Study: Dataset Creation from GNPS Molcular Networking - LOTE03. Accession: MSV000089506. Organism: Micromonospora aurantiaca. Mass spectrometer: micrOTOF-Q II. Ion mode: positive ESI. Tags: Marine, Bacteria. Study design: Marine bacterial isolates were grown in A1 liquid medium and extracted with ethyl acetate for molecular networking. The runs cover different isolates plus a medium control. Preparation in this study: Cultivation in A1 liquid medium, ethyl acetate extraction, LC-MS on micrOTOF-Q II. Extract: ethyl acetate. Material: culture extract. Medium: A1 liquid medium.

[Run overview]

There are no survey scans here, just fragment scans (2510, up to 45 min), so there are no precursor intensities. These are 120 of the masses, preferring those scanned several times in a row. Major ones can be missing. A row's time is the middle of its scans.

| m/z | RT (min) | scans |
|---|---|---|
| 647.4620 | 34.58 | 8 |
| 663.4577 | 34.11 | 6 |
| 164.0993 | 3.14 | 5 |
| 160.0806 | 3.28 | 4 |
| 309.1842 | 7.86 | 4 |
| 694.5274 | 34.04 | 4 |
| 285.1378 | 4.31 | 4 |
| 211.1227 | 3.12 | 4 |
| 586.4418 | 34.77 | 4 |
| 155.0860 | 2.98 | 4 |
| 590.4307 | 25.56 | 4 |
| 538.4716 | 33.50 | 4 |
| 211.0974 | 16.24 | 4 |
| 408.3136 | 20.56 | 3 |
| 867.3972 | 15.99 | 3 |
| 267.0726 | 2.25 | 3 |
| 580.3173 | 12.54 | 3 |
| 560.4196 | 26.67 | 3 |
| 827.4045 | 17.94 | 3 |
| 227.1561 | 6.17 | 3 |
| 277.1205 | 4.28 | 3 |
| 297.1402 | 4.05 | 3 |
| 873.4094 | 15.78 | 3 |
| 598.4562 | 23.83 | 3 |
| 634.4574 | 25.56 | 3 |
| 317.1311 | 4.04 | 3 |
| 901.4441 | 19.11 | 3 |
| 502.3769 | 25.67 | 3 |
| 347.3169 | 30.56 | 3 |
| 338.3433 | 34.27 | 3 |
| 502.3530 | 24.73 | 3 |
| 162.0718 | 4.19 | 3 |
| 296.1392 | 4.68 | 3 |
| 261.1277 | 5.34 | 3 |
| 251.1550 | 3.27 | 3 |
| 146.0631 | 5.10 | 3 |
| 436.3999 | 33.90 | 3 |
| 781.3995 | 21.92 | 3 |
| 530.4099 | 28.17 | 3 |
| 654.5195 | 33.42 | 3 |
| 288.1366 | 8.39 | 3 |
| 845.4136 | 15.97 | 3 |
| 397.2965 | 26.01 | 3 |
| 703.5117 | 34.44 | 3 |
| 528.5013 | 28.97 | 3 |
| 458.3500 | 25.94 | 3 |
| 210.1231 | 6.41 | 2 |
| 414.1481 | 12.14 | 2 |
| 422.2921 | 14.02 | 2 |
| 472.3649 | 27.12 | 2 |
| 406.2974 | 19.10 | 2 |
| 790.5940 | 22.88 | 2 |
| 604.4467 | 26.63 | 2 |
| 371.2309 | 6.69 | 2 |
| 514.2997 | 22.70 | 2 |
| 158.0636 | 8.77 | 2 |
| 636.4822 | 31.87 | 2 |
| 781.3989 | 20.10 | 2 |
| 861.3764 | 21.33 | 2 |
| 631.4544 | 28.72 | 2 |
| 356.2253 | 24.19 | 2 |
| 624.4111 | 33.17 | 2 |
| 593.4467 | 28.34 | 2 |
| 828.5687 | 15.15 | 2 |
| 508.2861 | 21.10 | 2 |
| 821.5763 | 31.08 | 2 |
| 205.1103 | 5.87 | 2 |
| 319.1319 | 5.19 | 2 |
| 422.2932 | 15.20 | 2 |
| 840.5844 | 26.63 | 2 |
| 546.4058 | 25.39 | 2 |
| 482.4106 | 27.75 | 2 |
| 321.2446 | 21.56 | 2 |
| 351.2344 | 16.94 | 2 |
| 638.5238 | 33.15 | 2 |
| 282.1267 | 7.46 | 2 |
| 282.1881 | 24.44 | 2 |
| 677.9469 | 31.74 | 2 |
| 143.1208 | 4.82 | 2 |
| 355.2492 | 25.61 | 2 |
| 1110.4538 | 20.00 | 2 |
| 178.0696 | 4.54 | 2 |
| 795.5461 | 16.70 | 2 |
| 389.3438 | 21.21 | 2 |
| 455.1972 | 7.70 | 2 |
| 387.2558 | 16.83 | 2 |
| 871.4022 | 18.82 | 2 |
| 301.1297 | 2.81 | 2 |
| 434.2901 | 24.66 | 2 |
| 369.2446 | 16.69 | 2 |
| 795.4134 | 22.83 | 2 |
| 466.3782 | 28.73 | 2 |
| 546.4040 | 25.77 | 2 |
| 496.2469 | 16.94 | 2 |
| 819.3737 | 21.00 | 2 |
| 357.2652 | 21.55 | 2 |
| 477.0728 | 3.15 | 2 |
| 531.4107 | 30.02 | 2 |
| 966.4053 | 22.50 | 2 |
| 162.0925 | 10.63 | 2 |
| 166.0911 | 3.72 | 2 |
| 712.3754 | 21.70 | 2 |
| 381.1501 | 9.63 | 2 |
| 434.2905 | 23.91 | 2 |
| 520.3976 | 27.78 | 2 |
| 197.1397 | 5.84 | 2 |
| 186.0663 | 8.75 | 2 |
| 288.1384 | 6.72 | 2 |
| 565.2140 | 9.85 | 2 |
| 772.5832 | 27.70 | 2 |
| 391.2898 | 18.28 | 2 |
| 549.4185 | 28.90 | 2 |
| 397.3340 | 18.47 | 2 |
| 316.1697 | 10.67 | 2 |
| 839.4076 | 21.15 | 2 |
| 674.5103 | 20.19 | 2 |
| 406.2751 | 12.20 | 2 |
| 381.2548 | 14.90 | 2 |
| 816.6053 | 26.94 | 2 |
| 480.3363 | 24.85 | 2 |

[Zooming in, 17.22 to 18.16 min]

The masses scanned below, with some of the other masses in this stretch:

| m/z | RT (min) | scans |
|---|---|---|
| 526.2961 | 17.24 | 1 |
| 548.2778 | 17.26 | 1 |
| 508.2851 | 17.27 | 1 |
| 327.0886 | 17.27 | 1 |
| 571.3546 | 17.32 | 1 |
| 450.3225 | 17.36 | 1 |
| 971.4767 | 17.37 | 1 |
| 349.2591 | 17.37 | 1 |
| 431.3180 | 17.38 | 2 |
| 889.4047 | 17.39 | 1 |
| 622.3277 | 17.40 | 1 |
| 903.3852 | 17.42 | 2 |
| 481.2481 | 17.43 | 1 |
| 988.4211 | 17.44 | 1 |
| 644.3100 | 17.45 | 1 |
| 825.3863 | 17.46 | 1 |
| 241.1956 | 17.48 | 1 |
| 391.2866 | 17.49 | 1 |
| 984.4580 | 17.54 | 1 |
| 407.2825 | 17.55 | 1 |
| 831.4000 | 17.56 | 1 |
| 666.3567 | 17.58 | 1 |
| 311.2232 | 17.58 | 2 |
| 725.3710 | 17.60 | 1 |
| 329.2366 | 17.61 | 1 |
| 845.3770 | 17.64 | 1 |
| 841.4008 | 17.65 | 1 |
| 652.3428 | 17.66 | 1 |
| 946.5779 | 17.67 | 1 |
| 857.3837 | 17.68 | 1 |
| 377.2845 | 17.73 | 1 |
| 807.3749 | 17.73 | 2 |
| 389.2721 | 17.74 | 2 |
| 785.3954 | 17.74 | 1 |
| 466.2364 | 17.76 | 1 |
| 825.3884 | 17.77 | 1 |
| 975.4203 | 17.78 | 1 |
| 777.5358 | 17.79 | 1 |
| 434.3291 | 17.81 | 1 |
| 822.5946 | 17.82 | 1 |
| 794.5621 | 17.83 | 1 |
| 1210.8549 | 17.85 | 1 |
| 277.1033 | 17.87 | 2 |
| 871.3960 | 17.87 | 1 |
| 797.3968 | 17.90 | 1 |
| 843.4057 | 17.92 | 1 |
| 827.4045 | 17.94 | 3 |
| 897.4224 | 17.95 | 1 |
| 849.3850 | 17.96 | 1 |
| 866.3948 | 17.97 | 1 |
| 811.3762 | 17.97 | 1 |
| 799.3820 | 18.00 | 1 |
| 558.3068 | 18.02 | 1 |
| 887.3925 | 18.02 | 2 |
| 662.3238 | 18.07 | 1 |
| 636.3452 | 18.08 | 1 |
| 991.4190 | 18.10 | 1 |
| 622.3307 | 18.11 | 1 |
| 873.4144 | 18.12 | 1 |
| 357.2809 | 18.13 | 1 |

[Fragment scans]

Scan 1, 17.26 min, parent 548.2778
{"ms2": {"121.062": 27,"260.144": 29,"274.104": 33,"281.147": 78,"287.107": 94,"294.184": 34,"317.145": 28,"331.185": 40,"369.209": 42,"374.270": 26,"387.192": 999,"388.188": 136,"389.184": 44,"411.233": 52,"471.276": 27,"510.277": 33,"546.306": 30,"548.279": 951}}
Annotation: Formula candidates: C31H38N3O6+, score 0.17.

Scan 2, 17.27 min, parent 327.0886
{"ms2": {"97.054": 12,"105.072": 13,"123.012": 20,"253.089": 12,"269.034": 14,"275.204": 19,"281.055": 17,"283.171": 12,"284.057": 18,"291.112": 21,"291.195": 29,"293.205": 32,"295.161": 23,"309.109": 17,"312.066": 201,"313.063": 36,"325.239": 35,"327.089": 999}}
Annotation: C18H15O6+; most likely C18H14O6 as [M+H]+. No structure assigned. This scan alone may not settle the call. Estimated probability 0.74.

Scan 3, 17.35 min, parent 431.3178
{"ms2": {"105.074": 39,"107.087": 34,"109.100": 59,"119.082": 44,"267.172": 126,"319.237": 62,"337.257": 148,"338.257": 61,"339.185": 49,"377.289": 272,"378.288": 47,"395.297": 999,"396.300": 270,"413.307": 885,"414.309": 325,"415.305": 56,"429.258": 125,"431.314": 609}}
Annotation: Ion formula C27H43O4+; adduct and structure open. Estimated probability 0.98.

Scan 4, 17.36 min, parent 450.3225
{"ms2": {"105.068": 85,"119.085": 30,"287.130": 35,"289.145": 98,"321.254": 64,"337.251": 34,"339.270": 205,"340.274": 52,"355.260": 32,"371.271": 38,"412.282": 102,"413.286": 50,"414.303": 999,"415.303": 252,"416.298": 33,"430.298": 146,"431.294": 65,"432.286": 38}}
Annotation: [M+H]+ of C26H43NO5: Glycoursodeoxycholic acid, CC(CCC(=O)NCC(=O)O)C1CCC2C3C(O)CC4CC(O)CCC4(C)C3CCC12C, or an isomer much like it. Estimated probability 0.93. Class: Steroids and steroid derivatives.

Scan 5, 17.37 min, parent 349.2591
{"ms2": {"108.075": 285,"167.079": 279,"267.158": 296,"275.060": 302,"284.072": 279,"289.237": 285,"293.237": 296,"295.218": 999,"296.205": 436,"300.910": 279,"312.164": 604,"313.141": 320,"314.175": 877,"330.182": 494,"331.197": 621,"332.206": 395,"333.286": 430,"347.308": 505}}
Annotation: Mass differences fit C2H4O2 to 289.237.

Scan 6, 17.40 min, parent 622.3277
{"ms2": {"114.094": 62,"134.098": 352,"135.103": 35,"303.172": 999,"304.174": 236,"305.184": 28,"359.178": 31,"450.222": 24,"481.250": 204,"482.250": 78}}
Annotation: Formula candidates: C32H48NO11+, score 0.10.

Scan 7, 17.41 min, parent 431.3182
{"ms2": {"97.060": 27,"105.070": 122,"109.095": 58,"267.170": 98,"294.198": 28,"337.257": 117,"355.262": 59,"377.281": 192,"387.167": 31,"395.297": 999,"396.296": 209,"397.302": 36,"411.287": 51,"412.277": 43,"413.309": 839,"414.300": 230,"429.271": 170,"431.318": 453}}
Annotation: Ion formula C27H43O4+; adduct and structure open. Estimated probability 0.92.

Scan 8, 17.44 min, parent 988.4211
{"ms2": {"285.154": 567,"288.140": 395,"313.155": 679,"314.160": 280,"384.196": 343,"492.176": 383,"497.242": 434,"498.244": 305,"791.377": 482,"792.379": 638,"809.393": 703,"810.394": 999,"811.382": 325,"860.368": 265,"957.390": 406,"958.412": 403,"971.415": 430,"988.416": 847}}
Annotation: Mass differences fit CH2O to 958.412.

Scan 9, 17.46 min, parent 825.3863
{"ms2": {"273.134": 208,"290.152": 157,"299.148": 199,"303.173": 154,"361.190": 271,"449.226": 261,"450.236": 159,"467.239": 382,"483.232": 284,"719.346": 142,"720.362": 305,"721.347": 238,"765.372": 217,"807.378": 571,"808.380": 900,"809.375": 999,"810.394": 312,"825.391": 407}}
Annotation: Mass differences fit H2O to 807.378.

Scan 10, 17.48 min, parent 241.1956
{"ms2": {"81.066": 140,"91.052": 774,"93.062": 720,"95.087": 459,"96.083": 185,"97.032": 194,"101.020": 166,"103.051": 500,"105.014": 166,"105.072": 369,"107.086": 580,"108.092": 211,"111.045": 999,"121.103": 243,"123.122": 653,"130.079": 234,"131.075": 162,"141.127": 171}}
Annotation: Small ions: 121.103 C9H13+, 96.083 C6H10N+, 95.087 C7H11+.

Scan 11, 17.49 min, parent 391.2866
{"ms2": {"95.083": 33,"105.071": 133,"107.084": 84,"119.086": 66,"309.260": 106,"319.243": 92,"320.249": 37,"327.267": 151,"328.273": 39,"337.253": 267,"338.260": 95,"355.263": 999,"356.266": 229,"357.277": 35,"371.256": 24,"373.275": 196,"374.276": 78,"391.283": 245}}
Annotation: Mass differences fit H2O to 373.275, 2 H2O to 355.263, 3 H2O to 337.253, CH2O2 + H2O to 327.267. [M+H-H2O]+ of C24H40O5; probably cholic acid, CC(CCC(=O)O)C1CCC2C3C(O)CC4CC(O)CCC4(C)C3CC(O)C12C or a near isomer. Estimated probability 0.74. Class: Steroids and steroid derivatives.

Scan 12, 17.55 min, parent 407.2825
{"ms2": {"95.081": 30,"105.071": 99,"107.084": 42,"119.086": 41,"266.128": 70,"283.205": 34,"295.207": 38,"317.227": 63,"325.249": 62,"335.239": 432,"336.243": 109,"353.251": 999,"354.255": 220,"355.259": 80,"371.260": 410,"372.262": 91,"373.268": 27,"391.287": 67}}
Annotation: Mass differences fit 2 H2O to 371.260, 3 H2O to 353.251. [M+H]+ of C24H38O5; probably 3-alpha-7-beta-12-keto, CC(CCC(=O)O)C1CCC2C3C(O)CC4CC(O)CCC4(C)C3CC(=O)C12C or a near isomer. Estimated probability 0.84. Class: Steroids and steroid derivatives.
Ranked candidates for C24H38O5 [M+H]+:
3-alpha-7-beta-12-keto, CC(CCC(=O)O)C1CCC2C3C(O)CC4CC(O)CCC4(C)C3CC(=O)C12C 0.30
3alpha,12beta-Dihydroxy-11-oxo-5beta-cholan-24-oic Acid, CC(CCC(=O)O)C1CCC2C3CCC4CC(O)CCC4(C)C3C(=O)C(O)C12C 0.04
3alpha,9alpha-Dihydroxy-11-oxo-5beta-cholan-24-oic Acid, CC(CCC(=O)O)C1CCC2C3CCC4CC(O)CCC4(C)C3(O)C(=O)CC12C 0.03
CC(CCC(=O)O)C1CCC2C3C(O)C(=O)C4CC(O)CCC4(C)C3CCC12C 0.03
not listed 0.60

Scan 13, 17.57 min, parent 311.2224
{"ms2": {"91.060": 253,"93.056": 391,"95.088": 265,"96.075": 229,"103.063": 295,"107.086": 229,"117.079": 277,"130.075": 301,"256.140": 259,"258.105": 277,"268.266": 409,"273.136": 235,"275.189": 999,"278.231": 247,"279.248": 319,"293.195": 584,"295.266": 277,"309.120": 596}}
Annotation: Ion formula probably C18H31O4+. Another ion of the same compound would help confirm this. Much of the strong signal is not assigned to this ion.

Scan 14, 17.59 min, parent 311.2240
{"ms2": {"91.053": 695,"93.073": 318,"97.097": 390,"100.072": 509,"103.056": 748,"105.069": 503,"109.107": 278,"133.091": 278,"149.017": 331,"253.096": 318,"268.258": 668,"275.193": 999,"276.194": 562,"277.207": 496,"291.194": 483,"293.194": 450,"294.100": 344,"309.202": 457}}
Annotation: Ion formula probably C18H31O4+. This scan alone may not settle the call. Much of the strong signal is not assigned to this ion.

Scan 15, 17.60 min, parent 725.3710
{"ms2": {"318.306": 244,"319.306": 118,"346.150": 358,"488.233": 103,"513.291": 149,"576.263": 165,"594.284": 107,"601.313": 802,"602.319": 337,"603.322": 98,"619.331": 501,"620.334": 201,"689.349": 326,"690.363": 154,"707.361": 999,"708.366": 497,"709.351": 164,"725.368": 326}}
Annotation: Mass differences fit H2O to 707.361, 2 H2O to 689.349.

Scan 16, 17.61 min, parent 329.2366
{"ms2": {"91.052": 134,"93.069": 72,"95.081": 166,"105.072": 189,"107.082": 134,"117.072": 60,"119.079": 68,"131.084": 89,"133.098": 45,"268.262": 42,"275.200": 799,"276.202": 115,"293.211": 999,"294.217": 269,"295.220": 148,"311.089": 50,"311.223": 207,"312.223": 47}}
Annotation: Mass differences fit H2O to 311.223. C18H33O5+; most likely C18H32O5 as [M+H]+. No structure assigned. Estimated probability 0.76.

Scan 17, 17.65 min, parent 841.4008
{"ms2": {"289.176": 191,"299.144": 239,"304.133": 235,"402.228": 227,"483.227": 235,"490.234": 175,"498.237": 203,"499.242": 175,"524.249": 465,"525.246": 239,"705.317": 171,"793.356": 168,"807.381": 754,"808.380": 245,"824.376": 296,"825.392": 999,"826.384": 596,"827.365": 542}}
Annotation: Mass differences fit NH3 to 824.376.

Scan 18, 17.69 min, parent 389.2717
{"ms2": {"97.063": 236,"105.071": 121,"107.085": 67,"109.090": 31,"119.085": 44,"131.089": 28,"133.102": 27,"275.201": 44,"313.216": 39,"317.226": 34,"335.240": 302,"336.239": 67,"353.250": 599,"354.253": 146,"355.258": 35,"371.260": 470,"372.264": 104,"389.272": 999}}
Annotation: Ion formula C24H37O4+; adduct and structure open. Estimated probability 1.00. Class: Steroids and steroid derivatives.

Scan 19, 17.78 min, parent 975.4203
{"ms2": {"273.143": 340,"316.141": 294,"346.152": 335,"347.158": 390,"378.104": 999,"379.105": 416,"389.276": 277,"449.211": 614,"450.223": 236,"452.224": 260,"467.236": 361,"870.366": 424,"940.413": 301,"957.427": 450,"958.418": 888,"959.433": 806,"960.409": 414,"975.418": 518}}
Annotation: No annotation.

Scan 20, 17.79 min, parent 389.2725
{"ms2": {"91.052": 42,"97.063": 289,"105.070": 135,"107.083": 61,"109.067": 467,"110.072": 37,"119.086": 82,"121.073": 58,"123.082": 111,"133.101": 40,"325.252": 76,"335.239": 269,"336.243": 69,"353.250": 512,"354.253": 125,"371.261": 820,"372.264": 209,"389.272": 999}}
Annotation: Ion formula C24H37O4+; adduct and structure open. Estimated probability 1.00. Class: Steroids and steroid derivatives. Possibly formed in the source.

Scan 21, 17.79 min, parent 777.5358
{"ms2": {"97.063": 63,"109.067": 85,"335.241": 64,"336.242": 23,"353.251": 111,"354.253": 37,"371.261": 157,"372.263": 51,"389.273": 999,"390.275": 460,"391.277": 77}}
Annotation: Ion formula probably C48H73O8+. Estimated probability 0.89. Class: Steroids and steroid derivatives.

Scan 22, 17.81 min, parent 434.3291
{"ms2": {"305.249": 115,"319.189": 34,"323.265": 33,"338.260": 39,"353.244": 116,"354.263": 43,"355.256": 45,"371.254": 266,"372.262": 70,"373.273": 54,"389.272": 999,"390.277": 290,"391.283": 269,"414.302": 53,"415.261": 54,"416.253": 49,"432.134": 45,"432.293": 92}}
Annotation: Mass differences fit C2H7N to 389.272. Ion formula probably C26H44NO4+. Estimated probability 0.57.

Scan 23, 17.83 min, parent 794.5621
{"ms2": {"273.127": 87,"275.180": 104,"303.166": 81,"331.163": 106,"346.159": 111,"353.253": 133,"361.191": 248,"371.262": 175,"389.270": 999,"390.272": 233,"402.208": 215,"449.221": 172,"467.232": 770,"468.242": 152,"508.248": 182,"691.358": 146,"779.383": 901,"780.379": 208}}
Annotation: Ion formula probably C48H76NO8+. Another ion of the same compound would help confirm this. Estimated probability 0.84.

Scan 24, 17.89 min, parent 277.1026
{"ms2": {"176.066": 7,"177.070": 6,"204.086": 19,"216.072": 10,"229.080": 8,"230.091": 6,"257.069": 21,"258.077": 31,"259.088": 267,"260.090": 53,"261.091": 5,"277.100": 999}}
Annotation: Formula candidates: C14H17N2O2S+, score 0.27; C16H18ClO2+, score 0.08.

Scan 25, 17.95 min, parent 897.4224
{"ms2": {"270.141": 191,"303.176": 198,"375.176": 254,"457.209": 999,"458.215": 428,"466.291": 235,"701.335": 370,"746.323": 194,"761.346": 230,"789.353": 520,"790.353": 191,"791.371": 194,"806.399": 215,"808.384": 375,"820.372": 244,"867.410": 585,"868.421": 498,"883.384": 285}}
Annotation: Mass differences fit CH2O to 867.410.

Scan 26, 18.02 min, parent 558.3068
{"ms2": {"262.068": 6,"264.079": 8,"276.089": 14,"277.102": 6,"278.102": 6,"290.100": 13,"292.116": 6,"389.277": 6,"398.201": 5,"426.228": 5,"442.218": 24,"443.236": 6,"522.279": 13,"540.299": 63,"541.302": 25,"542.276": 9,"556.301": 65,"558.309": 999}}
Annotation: Mass differences fit H2O to 540.299. Formula candidates: C28H48NO8S+, score 0.20.

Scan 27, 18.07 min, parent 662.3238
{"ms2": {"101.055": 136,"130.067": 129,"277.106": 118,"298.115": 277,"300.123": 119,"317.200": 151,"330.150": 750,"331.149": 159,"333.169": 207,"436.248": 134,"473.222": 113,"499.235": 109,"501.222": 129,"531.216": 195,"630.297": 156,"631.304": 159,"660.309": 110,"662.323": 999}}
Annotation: Mass differences fit CH4O to 630.297.

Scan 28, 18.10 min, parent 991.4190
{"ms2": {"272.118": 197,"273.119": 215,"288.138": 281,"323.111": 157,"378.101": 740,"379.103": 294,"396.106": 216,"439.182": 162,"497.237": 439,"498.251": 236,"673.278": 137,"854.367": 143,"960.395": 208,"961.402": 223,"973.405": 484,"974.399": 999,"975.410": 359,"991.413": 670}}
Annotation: Mass differences fit H2O to 973.405, CH2O to 961.402.

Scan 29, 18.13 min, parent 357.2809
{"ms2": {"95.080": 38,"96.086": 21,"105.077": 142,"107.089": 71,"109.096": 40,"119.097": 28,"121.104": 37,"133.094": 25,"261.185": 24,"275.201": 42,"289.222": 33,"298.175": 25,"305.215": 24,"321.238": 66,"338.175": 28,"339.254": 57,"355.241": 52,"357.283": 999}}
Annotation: Ion formula probably C24H37O2+. This scan alone may not settle the call.

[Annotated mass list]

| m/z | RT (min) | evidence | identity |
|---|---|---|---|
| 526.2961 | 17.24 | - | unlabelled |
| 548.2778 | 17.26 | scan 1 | unlabelled |
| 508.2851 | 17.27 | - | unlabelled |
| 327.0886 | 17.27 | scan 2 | probably C18H14O6 [M+H]+ |
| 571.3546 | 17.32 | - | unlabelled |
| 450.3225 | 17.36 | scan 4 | Glycoursodeoxycholic acid or an isomer, C26H43NO5 [M+H]+ |
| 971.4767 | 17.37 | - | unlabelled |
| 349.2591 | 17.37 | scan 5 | unlabelled |
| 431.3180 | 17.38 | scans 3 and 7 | C27H43O4+ |
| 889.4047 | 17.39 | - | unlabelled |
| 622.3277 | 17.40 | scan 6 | unlabelled |
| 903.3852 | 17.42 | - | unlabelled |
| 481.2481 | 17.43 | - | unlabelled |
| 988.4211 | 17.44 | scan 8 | unlabelled |
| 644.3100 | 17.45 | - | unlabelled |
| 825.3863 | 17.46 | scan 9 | unlabelled |
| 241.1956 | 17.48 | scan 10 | unlabelled |
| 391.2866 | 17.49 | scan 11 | likely cholic acid or an isomer, C24H40O5 [M+H-H2O]+ |
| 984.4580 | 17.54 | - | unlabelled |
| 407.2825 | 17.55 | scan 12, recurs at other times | likely 3-alpha-7-beta-12-keto or an isomer, C24H38O5 [M+H]+ (perhaps background, or a peak's tail) |
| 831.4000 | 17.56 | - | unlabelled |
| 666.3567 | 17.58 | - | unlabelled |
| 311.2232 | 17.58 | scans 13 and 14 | tentatively C18H31O4+ (the spectrum may be mixed) |
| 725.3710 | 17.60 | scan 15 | unlabelled |
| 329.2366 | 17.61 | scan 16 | probably C18H32O5 [M+H]+ |
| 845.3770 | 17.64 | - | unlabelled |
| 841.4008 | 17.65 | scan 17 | unlabelled |
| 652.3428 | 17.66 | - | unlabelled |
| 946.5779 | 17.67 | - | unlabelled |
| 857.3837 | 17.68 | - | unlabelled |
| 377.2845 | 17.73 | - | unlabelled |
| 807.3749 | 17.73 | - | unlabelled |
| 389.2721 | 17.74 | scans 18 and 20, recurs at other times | C24H37O4+ (perhaps background, or a peak's tail) |
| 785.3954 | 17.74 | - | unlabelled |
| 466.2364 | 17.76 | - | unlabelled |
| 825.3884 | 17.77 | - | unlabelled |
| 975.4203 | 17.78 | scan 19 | unlabelled |
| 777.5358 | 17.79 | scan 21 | tentatively C48H73O8+ |
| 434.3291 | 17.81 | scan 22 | tentatively C26H44NO4+ |
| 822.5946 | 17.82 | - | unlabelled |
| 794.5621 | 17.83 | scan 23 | tentatively C48H76NO8+ |
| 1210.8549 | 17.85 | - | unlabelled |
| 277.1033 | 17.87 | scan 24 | unlabelled |
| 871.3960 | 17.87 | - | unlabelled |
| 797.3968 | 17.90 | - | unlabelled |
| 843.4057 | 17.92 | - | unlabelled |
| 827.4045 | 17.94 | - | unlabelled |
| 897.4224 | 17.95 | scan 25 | unlabelled |
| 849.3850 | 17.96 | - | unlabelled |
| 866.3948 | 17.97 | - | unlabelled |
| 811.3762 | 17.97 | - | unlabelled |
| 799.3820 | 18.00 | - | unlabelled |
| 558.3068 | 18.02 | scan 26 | unlabelled |
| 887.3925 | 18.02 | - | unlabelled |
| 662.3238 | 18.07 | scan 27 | unlabelled |
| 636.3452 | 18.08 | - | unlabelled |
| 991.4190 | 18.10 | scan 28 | unlabelled |
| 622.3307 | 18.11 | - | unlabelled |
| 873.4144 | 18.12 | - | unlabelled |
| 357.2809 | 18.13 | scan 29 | tentatively C24H37O2+ |